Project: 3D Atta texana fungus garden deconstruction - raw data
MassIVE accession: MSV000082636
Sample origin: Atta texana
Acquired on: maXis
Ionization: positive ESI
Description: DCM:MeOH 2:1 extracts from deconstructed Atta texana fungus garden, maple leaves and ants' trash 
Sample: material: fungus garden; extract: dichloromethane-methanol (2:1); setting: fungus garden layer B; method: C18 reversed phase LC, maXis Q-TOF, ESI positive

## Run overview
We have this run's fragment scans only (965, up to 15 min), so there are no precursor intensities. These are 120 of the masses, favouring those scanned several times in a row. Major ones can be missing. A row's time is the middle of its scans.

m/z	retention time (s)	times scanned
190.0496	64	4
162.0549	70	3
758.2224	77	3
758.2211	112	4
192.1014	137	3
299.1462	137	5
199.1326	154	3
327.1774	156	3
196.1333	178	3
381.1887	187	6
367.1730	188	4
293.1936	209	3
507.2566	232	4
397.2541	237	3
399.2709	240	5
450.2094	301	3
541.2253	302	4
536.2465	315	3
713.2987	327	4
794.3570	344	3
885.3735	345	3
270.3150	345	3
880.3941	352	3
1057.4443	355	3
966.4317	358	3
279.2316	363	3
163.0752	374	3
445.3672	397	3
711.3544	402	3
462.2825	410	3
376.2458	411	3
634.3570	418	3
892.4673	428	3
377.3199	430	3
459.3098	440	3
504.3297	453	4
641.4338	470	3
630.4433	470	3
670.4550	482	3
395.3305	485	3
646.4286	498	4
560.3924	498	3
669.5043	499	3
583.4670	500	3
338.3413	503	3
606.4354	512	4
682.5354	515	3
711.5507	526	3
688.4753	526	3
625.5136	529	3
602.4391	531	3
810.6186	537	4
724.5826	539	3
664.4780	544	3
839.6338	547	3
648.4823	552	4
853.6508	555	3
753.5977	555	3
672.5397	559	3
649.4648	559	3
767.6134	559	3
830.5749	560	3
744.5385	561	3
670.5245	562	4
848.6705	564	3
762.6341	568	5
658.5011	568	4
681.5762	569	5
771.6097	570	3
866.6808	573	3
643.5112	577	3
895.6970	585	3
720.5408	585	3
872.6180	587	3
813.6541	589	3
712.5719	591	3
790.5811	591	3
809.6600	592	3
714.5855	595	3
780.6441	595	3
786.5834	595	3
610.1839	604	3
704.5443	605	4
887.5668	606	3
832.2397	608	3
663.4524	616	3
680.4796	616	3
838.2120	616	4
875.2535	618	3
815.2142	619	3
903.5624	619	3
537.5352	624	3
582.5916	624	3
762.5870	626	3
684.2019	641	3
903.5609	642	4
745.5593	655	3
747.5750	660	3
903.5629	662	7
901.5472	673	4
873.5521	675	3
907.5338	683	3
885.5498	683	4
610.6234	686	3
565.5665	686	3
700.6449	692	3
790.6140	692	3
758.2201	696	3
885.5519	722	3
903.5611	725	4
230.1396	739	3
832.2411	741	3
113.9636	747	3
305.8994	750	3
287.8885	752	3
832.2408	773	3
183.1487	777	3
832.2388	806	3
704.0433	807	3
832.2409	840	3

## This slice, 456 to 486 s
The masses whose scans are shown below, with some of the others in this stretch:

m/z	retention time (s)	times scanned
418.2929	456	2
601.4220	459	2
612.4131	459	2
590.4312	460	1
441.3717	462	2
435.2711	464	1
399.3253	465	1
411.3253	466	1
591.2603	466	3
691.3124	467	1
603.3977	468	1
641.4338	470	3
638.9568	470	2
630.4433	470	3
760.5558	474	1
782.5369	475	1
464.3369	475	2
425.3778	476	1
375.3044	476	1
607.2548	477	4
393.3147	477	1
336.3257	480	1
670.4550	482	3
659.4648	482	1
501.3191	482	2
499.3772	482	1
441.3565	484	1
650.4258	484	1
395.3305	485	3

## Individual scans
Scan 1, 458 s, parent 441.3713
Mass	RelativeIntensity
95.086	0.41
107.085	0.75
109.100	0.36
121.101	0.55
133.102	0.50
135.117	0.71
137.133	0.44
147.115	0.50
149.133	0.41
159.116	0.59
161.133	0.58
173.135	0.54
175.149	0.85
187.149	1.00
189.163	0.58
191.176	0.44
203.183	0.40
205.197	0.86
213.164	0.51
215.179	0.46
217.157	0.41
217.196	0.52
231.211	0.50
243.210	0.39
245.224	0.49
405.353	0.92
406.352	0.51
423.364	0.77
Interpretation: Composition C30H49O2+; not identified further. A better scan would help confirm this. Estimated probability 0.98.
Assigned peaks: 95.086 C7H11+; 107.085 C8H11+; 121.101 C9H13+; 135.117 C10H15+; 137.133 C10H17+; 159.116 C12H15+; 161.133 C12H17+; 175.149 C13H19+; 189.163 C14H21+; 213.164 C16H21+; 215.179 C16H23+; 231.211 C17H27+; 243.210 C18H27+; 405.353 C30H45+

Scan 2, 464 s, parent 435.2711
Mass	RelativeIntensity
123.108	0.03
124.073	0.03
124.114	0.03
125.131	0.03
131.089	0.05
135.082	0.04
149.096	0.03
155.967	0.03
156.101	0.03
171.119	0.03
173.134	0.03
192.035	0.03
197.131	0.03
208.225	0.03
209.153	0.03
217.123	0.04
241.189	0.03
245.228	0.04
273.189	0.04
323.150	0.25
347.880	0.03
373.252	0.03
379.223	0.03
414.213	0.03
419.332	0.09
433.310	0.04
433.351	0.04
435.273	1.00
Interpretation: Tentative composition C23H40NaO6+. A better scan would help confirm this.

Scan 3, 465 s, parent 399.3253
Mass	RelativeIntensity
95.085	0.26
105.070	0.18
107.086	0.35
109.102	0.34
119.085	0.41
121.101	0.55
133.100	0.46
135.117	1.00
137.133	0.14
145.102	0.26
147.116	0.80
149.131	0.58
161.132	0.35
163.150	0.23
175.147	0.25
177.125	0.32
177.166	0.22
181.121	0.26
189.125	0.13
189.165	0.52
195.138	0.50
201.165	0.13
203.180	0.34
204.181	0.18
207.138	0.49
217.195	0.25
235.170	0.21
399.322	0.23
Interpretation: Tentative composition C27H43O2+. Estimated probability 0.82.
Assigned peaks: 95.085 C7H11+; 105.070 C8H9+; 107.086 C8H11+; 109.102 C8H13+; 119.085 C9H11+; 121.101 C9H13+; 133.100 C10H13+; 135.117 C10H15+; 137.133 C10H17+; 145.102 C11H13+; 147.116 C11H15+; 161.132 C12H17+; 181.121 C11H17O2+; 195.138 C12H19O2+; 201.165 C15H21+; 207.138 C13H19O2+; 217.195 C16H25+; 399.322 precursor

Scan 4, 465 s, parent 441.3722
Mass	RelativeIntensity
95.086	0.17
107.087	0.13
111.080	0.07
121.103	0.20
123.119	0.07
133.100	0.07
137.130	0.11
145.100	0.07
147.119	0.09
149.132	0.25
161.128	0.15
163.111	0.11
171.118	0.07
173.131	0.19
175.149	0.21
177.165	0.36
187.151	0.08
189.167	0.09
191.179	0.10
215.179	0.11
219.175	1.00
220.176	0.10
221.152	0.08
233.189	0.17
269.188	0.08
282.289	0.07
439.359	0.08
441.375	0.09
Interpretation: Composition C30H49O2+; not identified further. Estimated probability 0.98. Class: Prenol lipids. A better scan would help confirm this.
Assigned peaks: 95.086 C7H11+; 111.080 C7H11O+; 145.100 C11H13+; 149.132 C11H17+; 163.111 C11H15O+; 173.131 C13H17+; 191.179 C14H23+; 215.179 C16H23+; 219.175 C15H23O+; 233.189 C16H25O+; 441.375 precursor
Possible structures for C30H48O2 [M+H]+ (probability): allobetulone, CC1(C)CCC23CCC4(C)C(CCC5C6(C)CCC(=O)C(C)(C)C6CCC54C)C2C1OC3, p=7%; Betulinaldehyde, C=C(C)C1CCC2(C=O)CCC3(C)C(CCC4C5(C)CCC(O)C(C)(C)C5CCC43C)C12, p=4%; CC1(C)CCC23CCC4(C)C(CCC5C6(C)C(=O)CCC(C)(C)C6CCC54C)C2C1OC3, p=3%; C=C(C=O)C1CCC2(C)CCC3(C)C(CCC4C5(C)CCC(O)C(C)(C)C5CCC43C)C12, p=3%; other, p=83%

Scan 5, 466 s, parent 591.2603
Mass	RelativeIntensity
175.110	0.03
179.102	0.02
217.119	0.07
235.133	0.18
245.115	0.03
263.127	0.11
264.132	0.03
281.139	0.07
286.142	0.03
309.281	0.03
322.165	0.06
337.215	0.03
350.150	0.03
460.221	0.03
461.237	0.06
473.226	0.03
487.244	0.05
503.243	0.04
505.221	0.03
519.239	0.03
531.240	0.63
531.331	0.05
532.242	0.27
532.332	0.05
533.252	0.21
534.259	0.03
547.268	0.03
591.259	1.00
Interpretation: Tentative composition C35H35N4O5+. A better scan would help confirm this. Estimated probability 0.75.
Assigned peaks: 217.119 C9H17N2O4+; 235.133 C14H19O3+; 263.127 C15H19O4+; 322.165 C17H24NO5+; 337.215 C23H29O2+; 350.150 C20H20N3O3+; 460.221 C27H30N3O4+; 503.243 C32H31N4O2+; 505.221 C31H29N4O3+; 519.239 C32H31N4O3+; 531.240 C33H31N4O3+; 533.252 C33H33N4O3+; 547.268 C34H35N4O3+; 591.259 precursor

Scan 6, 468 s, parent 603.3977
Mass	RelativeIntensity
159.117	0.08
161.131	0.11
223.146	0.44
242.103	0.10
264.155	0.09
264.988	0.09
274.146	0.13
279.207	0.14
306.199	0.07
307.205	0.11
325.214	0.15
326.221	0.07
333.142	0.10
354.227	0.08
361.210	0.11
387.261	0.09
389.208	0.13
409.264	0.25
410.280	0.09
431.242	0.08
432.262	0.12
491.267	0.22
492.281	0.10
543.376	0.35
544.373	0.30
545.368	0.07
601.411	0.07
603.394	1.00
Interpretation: Ion C32H56N2NaO7+, likely [M+Na]+ of C32H56N2O7; structure open. A better scan would help confirm this. Estimated probability 0.76.
Assigned peaks: 159.117 C12H15+; 242.103 C12H15N2NaO2+•; 274.146 C19H18N2+•; 306.199 C22H26O+•; 326.221 C20H31NaO2+•; 333.142 C15H22N2NaO5+; 354.227 C19H32NO5+; 387.261 C21H36N2NaO3+; 410.280 C25H39NaO3+•; 492.281 C24H41N2NaO7+•; 543.376 C30H52N2NaO5+; 544.373 C31H53NaO6+•; 603.394 precursor

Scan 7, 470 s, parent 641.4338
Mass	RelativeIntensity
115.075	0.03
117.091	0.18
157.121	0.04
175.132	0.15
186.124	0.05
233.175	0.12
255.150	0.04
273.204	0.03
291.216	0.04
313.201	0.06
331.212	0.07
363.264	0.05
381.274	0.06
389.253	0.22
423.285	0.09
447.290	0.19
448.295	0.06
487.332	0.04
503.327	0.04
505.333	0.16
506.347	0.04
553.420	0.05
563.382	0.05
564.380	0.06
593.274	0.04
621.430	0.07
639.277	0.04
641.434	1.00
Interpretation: Losses from the precursor: HF to 621.430.

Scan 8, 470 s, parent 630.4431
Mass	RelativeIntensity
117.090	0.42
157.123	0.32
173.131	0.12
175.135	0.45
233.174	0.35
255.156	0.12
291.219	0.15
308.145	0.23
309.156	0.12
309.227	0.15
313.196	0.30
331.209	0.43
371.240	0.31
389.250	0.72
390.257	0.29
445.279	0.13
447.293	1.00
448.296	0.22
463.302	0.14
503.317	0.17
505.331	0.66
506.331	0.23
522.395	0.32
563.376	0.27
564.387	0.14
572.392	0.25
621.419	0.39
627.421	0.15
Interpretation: Low-mass fragments fit 157.123 C9H17O2+.

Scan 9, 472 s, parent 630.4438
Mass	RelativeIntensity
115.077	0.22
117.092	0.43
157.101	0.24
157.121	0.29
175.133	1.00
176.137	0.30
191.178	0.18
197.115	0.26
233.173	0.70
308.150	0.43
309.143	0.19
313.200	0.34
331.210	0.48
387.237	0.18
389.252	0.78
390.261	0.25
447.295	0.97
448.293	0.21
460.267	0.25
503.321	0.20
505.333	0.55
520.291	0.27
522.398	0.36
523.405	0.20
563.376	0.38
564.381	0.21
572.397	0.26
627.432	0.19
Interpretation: Low-mass fragments fit 157.101 C12H13+, 117.092 C6H13O2+.

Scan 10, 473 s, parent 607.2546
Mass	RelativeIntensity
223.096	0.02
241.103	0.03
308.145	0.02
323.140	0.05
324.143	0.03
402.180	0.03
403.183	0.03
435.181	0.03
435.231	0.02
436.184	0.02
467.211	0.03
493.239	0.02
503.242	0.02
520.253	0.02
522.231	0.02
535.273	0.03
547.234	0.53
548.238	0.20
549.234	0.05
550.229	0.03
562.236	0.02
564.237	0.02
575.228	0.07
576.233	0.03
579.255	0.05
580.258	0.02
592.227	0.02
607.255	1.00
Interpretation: Tentative composition C35H35N4O6+. A better scan would help confirm this. Estimated probability 0.71.
Assigned peaks: 223.096 C12H15O4+; 323.140 C19H19N2O3+; 324.143 C16H22NO6+; 402.180 C24H24N3O3+; 467.211 C33H27N2O+; 535.273 C33H35N4O3+; 547.234 C33H31N4O4+; 575.228 C34H31N4O5+; 607.255 precursor

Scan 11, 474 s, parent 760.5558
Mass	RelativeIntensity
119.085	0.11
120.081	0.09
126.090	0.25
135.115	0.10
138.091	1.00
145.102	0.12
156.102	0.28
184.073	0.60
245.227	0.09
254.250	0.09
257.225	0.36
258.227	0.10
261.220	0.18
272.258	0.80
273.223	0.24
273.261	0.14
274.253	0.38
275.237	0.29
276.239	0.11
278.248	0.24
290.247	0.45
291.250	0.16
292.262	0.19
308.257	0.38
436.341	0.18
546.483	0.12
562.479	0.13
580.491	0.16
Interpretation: Losses from the precursor: C6H12O6 to 580.491. Low-mass fragments fit 156.102 C8H14NO2+, 145.102 C11H13+, 138.091 C8H12NO+, 120.081 C8H10N+, 119.085 C9H11+.

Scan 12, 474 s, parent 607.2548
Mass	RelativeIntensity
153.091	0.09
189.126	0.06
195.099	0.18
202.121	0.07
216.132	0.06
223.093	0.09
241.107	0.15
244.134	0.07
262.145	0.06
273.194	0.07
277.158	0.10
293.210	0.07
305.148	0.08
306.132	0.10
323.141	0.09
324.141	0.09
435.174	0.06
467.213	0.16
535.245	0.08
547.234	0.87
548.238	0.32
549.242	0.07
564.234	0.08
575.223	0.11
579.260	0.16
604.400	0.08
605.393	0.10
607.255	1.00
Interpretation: Tentative composition C35H35N4O6+. A better scan would help confirm this. Estimated probability 0.71.
Assigned peaks: 153.091 C9H13O2+; 195.099 C9H13N3O2+•; 223.093 C7H15N2O6+; 241.107 C12H17O5+; 277.158 C20H21O+; 305.148 C16H21N2O4+; 306.132 C16H20NO5+; 323.141 C22H17N3+•; 324.141 C14H20N4O5+•; 435.174 C33H23O+; 467.213 C33H27N2O+; 547.234 C33H31N4O4+; 579.260 C34H35N4O5+; 607.255 precursor

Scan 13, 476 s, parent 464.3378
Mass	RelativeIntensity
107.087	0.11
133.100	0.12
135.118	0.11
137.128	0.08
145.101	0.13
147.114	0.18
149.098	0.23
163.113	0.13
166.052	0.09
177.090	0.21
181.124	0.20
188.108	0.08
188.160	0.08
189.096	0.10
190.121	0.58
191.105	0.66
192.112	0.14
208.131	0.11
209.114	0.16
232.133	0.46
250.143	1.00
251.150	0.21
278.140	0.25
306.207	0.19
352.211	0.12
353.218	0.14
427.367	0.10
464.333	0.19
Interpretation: Tentative composition C27H46NO5+. A better scan would help confirm this.

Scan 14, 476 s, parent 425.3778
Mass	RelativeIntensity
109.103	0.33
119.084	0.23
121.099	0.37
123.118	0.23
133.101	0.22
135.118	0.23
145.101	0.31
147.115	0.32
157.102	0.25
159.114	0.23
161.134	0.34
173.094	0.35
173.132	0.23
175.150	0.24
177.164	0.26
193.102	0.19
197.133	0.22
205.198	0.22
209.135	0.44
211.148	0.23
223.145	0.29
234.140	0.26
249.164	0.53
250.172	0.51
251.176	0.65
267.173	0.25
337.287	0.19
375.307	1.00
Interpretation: Composition C30H49O+; not identified further. A better scan would help confirm this. Some main peaks are unassigned, so the spectrum may be mixed.

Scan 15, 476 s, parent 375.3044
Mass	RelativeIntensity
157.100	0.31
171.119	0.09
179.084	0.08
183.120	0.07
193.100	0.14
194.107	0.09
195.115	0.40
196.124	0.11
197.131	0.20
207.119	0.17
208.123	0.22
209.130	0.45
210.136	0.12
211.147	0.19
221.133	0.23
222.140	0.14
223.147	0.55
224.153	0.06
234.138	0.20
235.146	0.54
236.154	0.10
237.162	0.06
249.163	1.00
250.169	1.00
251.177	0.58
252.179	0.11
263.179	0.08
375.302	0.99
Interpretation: Tentative composition C28H39+. A better scan would help confirm this.

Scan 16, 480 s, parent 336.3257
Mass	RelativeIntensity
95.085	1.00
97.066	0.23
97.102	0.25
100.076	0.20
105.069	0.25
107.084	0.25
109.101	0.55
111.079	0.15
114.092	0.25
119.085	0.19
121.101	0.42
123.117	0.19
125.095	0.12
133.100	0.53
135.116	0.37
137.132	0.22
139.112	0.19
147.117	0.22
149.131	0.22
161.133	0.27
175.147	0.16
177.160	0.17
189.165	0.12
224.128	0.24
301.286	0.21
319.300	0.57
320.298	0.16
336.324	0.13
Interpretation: Tentatively the lipid FA 22:2 amide (C22H41NO, [M+H]+). Estimated probability 0.73.
Assigned peaks: 95.085 C7H11+; 97.066 C6H9O+; 97.102 C7H13+; 100.076 C5H10NO+; 105.069 C8H9+; 109.101 C8H13+; 114.092 C6H12NO+; 119.085 C9H11+; 121.101 C9H13+; 123.117 C9H15+; 133.100 C10H13+; 135.116 C10H15+; 137.132 C10H17+; 139.112 C9H15O+; 147.117 C11H15+; 161.133 C12H17+; 175.147 C13H19+; 319.300 C22H39O+; 336.324 precursor

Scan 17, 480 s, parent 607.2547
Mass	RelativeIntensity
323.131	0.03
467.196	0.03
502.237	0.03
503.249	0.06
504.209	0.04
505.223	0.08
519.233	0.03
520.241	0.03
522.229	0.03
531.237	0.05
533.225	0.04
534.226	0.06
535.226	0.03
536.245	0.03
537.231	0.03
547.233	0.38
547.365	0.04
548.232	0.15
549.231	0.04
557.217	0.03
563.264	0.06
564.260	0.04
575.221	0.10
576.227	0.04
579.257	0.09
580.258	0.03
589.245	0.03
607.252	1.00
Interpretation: Tentative composition C35H35N4O6+. Estimated probability 0.82. Class: Tetrapyrroles and derivatives.
Assigned peaks: 467.196 C29H27N2O4+; 502.237 C34H32NO3+; 505.223 C31H29N4O3+; 522.229 C33H32NO5+; 531.237 C33H31N4O3+; 534.226 C34H32NO5+; 536.245 C34H34NO5+; 547.233 C33H31N4O4+; 548.232 C34H32N2O5+•; 557.217 C34H29N4O4+; 563.264 C34H35N4O4+; 579.257 C34H35N4O5+; 589.245 C35H33N4O5+; 607.252 precursor

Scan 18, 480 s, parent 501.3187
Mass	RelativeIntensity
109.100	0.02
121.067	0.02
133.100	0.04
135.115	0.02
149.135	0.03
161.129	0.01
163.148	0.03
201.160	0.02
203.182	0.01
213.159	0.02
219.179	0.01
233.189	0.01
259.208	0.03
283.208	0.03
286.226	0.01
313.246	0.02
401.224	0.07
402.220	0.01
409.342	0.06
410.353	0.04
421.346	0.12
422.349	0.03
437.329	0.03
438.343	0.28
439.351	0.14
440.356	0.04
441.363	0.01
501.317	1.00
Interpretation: Low-mass fragments fit 163.148 C12H19+, 109.100 C8H13+.

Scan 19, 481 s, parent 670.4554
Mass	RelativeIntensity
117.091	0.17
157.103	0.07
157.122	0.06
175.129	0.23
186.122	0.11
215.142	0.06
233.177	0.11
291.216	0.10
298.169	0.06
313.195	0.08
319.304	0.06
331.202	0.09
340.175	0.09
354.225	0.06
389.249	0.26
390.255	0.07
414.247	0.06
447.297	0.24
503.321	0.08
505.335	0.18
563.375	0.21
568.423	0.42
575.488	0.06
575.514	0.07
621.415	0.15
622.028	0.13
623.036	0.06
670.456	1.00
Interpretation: Low-mass fragments fit 157.122 C9H17O2+, 117.091 C6H13O2+.

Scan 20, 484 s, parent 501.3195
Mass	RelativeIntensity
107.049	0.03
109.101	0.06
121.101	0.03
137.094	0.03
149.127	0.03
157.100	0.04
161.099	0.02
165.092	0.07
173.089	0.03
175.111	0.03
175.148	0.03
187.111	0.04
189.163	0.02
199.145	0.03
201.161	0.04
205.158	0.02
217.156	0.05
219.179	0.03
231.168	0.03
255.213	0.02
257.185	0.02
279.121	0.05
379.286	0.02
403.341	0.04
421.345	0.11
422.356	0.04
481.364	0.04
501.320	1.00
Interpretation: Tentative composition C30H45O6+.

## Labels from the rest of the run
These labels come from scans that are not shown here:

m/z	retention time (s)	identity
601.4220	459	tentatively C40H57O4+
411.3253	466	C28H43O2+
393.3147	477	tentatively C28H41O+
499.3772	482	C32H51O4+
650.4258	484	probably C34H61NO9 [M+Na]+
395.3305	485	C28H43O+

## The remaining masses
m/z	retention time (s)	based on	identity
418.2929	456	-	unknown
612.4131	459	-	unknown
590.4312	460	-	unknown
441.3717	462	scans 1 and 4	probably C30H49O2+
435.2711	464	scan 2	tentatively C23H40NaO6+
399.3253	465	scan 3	tentatively C27H43O2+
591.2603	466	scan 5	tentatively C35H35N4O5+
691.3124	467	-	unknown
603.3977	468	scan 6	probably C32H56N2O7 [M+Na]+
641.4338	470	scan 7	unknown
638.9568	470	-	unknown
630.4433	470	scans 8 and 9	unknown
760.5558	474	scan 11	unknown
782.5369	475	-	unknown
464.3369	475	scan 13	tentatively C27H46NO5+
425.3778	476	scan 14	probably C30H49O+ (the spectrum may be mixed)
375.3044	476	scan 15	tentatively C28H39+
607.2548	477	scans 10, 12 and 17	tentatively C35H35N4O6+
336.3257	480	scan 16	tentatively FA 22:2 amide, C22H41NO [M+H]+, usually a lab contaminant
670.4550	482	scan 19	unknown
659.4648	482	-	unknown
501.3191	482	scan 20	tentatively C30H45O6+
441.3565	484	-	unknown